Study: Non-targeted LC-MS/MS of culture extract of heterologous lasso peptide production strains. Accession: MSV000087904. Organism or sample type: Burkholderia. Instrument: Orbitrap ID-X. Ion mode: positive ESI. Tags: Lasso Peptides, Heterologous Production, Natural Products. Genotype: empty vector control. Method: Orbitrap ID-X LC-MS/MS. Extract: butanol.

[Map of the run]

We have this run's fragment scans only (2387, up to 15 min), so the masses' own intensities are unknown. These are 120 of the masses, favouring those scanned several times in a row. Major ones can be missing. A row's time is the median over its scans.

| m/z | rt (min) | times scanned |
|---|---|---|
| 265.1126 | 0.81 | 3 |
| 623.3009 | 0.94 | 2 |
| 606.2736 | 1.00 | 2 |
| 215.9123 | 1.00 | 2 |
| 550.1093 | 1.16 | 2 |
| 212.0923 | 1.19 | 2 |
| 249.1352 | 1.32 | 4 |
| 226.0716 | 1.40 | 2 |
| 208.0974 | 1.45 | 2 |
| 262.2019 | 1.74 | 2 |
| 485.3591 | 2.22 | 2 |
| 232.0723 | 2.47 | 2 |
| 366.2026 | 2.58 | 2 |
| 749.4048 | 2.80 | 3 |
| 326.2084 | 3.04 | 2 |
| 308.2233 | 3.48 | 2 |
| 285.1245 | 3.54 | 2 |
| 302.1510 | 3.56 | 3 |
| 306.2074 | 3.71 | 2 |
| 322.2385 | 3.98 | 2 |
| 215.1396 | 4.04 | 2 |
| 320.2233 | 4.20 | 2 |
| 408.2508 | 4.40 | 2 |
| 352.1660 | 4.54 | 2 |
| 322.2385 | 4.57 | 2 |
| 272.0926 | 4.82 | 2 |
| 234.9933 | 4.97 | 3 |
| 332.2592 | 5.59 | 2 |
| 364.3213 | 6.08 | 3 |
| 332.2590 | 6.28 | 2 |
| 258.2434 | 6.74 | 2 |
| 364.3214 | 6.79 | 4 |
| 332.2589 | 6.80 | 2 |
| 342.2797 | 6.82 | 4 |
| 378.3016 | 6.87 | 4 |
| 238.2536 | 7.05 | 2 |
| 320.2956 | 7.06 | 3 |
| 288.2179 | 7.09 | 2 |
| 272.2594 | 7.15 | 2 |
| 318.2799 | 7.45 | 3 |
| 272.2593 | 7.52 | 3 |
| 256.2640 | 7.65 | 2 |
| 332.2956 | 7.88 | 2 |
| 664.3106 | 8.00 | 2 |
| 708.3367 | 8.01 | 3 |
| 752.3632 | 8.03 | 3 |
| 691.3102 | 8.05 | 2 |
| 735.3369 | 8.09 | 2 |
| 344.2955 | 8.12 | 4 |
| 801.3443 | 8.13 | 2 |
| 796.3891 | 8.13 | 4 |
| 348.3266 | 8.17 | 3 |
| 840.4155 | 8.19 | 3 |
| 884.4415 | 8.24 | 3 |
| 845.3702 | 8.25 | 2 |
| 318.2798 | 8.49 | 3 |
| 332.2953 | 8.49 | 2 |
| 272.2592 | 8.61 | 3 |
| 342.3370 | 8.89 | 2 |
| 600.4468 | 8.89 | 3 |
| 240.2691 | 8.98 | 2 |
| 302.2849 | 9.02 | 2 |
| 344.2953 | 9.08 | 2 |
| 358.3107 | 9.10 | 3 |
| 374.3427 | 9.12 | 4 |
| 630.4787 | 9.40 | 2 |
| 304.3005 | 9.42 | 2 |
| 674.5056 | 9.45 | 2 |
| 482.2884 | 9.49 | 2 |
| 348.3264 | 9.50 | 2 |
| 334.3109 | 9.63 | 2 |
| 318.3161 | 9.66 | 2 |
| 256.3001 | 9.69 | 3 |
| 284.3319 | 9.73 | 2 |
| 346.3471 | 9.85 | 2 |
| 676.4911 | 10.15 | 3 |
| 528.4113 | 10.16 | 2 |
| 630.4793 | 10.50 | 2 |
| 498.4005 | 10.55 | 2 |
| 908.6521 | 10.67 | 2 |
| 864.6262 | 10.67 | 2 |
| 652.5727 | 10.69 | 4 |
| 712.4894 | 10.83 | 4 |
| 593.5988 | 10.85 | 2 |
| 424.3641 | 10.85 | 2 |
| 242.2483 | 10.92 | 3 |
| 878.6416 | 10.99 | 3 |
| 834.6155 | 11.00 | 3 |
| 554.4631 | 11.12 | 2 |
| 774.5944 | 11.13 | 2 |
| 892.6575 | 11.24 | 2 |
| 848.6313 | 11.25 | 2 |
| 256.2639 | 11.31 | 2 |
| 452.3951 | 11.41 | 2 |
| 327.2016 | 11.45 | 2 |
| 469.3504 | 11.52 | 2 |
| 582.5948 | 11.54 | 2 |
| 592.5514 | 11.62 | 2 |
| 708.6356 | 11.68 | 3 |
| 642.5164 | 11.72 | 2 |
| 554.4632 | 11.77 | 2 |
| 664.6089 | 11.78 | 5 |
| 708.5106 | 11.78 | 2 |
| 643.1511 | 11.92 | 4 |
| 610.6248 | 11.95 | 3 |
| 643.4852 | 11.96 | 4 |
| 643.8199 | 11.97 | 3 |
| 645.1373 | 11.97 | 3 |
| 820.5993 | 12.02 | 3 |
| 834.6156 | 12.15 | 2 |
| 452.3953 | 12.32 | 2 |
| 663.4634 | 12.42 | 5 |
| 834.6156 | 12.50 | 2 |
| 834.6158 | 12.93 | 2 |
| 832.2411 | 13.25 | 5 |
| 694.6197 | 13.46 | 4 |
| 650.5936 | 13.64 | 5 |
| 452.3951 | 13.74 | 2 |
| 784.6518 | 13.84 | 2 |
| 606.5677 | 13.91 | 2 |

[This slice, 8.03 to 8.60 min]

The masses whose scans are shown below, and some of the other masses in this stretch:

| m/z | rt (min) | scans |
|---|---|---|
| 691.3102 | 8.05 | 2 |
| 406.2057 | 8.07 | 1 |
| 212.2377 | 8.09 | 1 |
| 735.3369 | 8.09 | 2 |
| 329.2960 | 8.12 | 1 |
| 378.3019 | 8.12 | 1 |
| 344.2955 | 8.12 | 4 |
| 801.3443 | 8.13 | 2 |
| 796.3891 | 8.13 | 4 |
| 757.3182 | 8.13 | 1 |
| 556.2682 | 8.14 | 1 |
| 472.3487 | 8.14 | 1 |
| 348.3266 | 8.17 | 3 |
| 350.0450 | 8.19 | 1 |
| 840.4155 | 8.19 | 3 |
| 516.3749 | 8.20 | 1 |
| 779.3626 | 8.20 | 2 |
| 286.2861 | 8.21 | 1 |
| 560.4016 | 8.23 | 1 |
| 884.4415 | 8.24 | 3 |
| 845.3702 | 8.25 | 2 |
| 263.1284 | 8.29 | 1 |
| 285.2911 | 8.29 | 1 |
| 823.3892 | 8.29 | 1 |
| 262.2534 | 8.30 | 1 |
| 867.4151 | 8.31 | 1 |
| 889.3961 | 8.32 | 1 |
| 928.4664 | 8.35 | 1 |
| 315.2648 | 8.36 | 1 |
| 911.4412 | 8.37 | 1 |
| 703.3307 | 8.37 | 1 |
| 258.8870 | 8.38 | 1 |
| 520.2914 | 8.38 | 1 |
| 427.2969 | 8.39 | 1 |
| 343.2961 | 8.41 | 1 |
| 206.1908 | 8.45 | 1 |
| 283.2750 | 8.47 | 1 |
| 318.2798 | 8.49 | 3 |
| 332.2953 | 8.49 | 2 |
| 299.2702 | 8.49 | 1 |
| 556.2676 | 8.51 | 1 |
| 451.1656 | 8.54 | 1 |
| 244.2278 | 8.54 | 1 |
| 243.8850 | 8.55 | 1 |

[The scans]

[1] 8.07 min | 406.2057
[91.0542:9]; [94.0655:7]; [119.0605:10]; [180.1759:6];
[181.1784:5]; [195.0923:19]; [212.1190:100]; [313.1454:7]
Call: Small ions: 119.0605 C7H7N2+, 94.0655 C6H8N+, 91.0542 C7H7+. No formula scored well. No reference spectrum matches.

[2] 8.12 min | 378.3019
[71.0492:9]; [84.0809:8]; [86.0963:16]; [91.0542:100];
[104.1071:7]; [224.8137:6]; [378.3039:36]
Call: Ion formula probably C23H40NO3+. (p = 0.77)

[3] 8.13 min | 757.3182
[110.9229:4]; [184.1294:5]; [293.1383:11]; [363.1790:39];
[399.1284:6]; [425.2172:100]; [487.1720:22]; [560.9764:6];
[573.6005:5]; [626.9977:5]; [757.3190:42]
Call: Formula candidates: C38H49N2O14+, score 0.14. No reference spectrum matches.

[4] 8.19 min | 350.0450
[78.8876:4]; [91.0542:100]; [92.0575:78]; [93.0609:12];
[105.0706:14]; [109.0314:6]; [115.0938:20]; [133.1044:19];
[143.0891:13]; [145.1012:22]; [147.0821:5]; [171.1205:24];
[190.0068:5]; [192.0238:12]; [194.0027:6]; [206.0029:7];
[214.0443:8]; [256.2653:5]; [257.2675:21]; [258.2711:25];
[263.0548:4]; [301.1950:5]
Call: Small ions: 145.1012 C11H13+, 91.0542 C7H7+. Possible markers: 91.0542 (benzyl or tropylium). Formula candidates: C14H12N3O6S+, score 0.13. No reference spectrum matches.

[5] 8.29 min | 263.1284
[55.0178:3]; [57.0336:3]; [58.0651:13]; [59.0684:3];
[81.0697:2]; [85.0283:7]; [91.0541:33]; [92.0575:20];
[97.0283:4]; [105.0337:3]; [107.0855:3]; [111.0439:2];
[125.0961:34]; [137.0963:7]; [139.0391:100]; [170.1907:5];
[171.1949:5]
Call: Ion C15H19O4+, likely [M+H]+ of C15H18O4; structure open. (p = 0.86).
Chance of each structure for C15H18O4 [M+H]+: Penicipyrone, CC=CC1COC2(C)Oc3cc(C)oc(=O)c3CC12 26%; other 74%

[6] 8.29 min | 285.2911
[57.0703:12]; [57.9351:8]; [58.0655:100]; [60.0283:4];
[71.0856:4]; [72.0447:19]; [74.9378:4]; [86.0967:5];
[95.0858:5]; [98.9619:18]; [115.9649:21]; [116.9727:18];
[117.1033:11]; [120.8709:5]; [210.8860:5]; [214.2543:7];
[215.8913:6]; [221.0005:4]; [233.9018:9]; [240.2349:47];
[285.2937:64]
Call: Small ions: 72.0447 C3H6NO+, 58.0655 C3H8N+, 57.0703 C4H9+. No formula scored well. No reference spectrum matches.

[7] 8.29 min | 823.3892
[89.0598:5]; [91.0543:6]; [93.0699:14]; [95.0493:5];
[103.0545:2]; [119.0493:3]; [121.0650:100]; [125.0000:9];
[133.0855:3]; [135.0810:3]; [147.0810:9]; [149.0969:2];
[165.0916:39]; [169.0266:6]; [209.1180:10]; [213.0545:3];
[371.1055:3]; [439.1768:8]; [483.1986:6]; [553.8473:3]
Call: Small ions: 121.0650 C8H9O+, 93.0699 C7H9+, 91.0543 C7H7+, 89.0598 C4H9O2+. No formula scored well. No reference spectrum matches.

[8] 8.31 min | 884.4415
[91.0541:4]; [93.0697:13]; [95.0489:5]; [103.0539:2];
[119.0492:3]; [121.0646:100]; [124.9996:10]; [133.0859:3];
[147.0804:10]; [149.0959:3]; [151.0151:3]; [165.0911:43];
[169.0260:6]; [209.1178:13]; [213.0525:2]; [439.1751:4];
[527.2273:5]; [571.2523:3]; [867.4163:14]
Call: Small ions: 165.0911 C10H13O2+, 121.0646 C8H9O+, 93.0697 C7H9+. No formula scored well. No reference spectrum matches.

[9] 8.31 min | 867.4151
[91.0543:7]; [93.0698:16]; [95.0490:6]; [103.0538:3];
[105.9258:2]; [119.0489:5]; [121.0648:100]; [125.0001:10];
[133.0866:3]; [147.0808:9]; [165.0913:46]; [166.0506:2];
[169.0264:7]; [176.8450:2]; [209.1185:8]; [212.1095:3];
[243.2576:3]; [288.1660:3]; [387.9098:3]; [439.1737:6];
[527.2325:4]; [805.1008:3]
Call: Small ions: 165.0913 C10H13O2+, 121.0648 C8H9O+, 95.0490 C6H7O+, 93.0698 C7H9+, 91.0543 C7H7+. No formula scored well. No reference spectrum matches.

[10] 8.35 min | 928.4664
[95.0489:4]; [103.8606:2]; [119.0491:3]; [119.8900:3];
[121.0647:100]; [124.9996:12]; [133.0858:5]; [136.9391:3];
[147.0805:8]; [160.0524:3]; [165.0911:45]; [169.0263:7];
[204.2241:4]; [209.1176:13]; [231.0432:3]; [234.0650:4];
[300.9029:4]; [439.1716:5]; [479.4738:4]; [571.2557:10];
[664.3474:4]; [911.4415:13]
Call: Small ions: 165.0911 C10H13O2+, 121.0647 C8H9O+. No formula scored well. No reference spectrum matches.

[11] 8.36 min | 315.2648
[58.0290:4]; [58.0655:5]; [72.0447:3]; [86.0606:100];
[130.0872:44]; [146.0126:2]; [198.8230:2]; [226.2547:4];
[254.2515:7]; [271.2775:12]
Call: Small ions: 86.0606 C4H8NO+, 58.0655 C3H8N+. No formula scored well. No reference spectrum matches.

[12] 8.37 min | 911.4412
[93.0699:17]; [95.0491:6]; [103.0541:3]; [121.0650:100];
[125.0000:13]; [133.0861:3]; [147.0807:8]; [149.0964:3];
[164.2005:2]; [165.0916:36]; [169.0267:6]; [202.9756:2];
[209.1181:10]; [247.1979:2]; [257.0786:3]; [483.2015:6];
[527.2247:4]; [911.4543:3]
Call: Small ions: 165.0916 C10H13O2+, 121.0650 C8H9O+, 95.0491 C6H7O+, 93.0699 C7H9+. No formula scored well. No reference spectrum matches.

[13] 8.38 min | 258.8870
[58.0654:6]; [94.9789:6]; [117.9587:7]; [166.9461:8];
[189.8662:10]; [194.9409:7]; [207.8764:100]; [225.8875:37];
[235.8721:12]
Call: Likely inorganic or metal-containing ion. (p = 0.80)

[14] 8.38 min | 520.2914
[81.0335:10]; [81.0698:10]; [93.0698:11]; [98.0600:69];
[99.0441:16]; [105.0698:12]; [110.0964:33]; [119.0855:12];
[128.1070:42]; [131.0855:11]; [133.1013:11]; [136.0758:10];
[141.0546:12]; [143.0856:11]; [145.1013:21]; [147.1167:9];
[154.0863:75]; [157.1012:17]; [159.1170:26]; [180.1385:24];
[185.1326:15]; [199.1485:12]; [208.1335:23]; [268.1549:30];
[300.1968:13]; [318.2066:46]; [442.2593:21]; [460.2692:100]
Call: Mass differences fit C2H4O2 to 460.2692. Ion C28H42NO8+, likely [M+H]+ of C28H41NO8; structure open. (p = 0.88).
Chance of each structure: Thailanstatin D, CC(=O)OC(C)C=CC(=O)NC1CC(C)C(CC=C(C)C=CC2CC3(CO3)CC(CC(=O)O)O2)OC1C as [M+H]+ 20%; CC(=O)OC(C)C=CC(=O)NC1CC(C)C(CC=C(C)C=CC2OC(CC(=O)O)CC(CO)C2O)OC1C as [M+H-H2O]+ 4%; CC(=O)OC(C)C=CC(=O)NC1CC(C)C(CC=C(C)C=CC2OC(CC=O)CC3(CO3)C2O)OC1C as [M+H]+ 4%; other 72%

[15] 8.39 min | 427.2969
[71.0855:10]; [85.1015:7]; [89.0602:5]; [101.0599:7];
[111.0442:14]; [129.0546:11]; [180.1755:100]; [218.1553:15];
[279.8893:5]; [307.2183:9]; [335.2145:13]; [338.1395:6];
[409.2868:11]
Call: Small ions: 129.0546 C6H9O3+, 111.0442 C6H7O2+, 101.0599 C5H9O2+, 85.1015 C6H13+, 71.0855 C5H11+. No formula scored well. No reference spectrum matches.

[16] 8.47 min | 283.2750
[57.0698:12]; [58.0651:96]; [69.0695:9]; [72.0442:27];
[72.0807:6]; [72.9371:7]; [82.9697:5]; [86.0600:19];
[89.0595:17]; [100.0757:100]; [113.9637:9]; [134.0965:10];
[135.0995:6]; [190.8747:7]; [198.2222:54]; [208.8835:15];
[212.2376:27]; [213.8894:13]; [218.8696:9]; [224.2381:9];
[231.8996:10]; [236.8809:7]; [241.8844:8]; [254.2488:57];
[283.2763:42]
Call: Ion formula probably C17H35N2O+. (p = 0.89).
Chance of each structure for C17H34N2O [M+H]+: 1-dodecyl-1,4-diazepan-2-one, CCCCCCCCCCCCN1CCCNCC1=O 16%; other 84%

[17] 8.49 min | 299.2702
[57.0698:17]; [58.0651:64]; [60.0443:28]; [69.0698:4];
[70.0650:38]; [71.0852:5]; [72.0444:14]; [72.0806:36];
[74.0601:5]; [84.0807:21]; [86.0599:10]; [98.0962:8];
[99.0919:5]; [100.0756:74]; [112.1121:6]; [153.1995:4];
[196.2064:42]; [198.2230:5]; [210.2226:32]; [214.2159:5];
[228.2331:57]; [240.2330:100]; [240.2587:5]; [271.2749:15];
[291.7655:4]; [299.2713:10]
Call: Mass differences fit CO to 271.2749. Ion C17H35N2O2+, likely [M+H]+ of C17H34N2O2; structure open. (p = 0.81) Class: Carboxylic acids and derivatives.

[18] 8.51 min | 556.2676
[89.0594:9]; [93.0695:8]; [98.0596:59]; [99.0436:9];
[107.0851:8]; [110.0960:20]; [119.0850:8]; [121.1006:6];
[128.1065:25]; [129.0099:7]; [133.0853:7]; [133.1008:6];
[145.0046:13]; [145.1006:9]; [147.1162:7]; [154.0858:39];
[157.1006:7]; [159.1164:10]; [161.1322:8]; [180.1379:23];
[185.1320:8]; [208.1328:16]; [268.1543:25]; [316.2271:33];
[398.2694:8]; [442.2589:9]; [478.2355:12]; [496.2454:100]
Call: Ion C28H43ClNO8+, likely [M+H]+ of C28H42ClNO8; structure open. (p = 0.91).
Chance of each structure for C28H42ClNO8 [M+H]+: Spliceostatin F, CC(=O)OC(C)C=CC(=O)NC1CC(C)C(CC=C(C)C=CC2CC(O)(CCl)CC(CC(=O)O)O2)OC1C 18%; other 82%

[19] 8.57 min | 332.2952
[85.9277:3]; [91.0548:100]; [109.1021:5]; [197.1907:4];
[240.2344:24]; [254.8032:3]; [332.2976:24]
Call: Ion formula C22H38NO+; adduct and structure open. (p = 1.00)

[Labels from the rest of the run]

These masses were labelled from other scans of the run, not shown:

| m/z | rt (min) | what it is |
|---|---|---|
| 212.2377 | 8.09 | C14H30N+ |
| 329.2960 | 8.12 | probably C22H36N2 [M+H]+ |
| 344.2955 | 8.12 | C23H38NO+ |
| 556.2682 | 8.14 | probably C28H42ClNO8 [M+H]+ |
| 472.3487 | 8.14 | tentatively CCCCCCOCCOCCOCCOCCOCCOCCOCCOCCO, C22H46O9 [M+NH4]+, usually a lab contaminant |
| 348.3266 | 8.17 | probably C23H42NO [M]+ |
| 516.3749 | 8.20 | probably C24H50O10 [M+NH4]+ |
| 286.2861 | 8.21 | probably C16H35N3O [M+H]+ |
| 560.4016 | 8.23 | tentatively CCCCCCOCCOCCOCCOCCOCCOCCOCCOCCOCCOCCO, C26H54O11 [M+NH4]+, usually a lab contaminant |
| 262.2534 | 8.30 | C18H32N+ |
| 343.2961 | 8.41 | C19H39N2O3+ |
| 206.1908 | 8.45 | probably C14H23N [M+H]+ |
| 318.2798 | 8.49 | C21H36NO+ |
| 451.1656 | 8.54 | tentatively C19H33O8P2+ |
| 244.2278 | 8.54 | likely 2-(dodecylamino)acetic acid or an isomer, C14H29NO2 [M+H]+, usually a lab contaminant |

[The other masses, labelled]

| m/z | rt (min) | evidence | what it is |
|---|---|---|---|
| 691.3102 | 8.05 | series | probably an ethoxylated polymer, one of a series with steps of C2H4O |
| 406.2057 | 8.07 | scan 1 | no label |
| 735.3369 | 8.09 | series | probably an ethoxylated polymer, one of a series with steps of C2H4O |
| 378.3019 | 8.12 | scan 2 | tentatively C23H40NO3+ |
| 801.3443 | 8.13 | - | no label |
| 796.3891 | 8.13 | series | probably an ethoxylated polymer, one of a series with steps of C2H4O |
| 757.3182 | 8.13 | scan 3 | no label |
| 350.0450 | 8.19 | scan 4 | no label |
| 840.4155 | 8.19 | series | probably an ethoxylated polymer, one of a series with steps of C2H4O |
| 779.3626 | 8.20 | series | probably an ethoxylated polymer, one of a series with steps of C2H4O |
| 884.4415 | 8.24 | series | probably an ethoxylated polymer, one of a series with steps of C2H4O |
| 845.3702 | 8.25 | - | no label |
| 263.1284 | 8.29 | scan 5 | probably C15H18O4 [M+H]+ |
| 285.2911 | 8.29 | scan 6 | no label |
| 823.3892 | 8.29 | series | probably an ethoxylated polymer, one of a series with steps of C2H4O |
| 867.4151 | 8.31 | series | probably an ethoxylated polymer, one of a series with steps of C2H4O |
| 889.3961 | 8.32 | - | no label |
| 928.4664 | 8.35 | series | probably an ethoxylated polymer, one of a series with steps of C2H4O |
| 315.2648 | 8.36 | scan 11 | no label |
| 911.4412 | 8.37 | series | probably an ethoxylated polymer, one of a series with steps of C2H4O |
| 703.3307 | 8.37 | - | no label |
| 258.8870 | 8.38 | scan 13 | probably an inorganic or metal-containing ion |
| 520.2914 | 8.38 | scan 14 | probably C28H41NO8 [M+H]+ |
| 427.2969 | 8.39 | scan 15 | no label |
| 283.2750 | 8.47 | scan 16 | tentatively C17H35N2O+ |
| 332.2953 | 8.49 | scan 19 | C22H38NO+ |
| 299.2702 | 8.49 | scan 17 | probably C17H34N2O2 [M+H]+ |
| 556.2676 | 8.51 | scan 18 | probably C28H42ClNO8 [M+H]+ |
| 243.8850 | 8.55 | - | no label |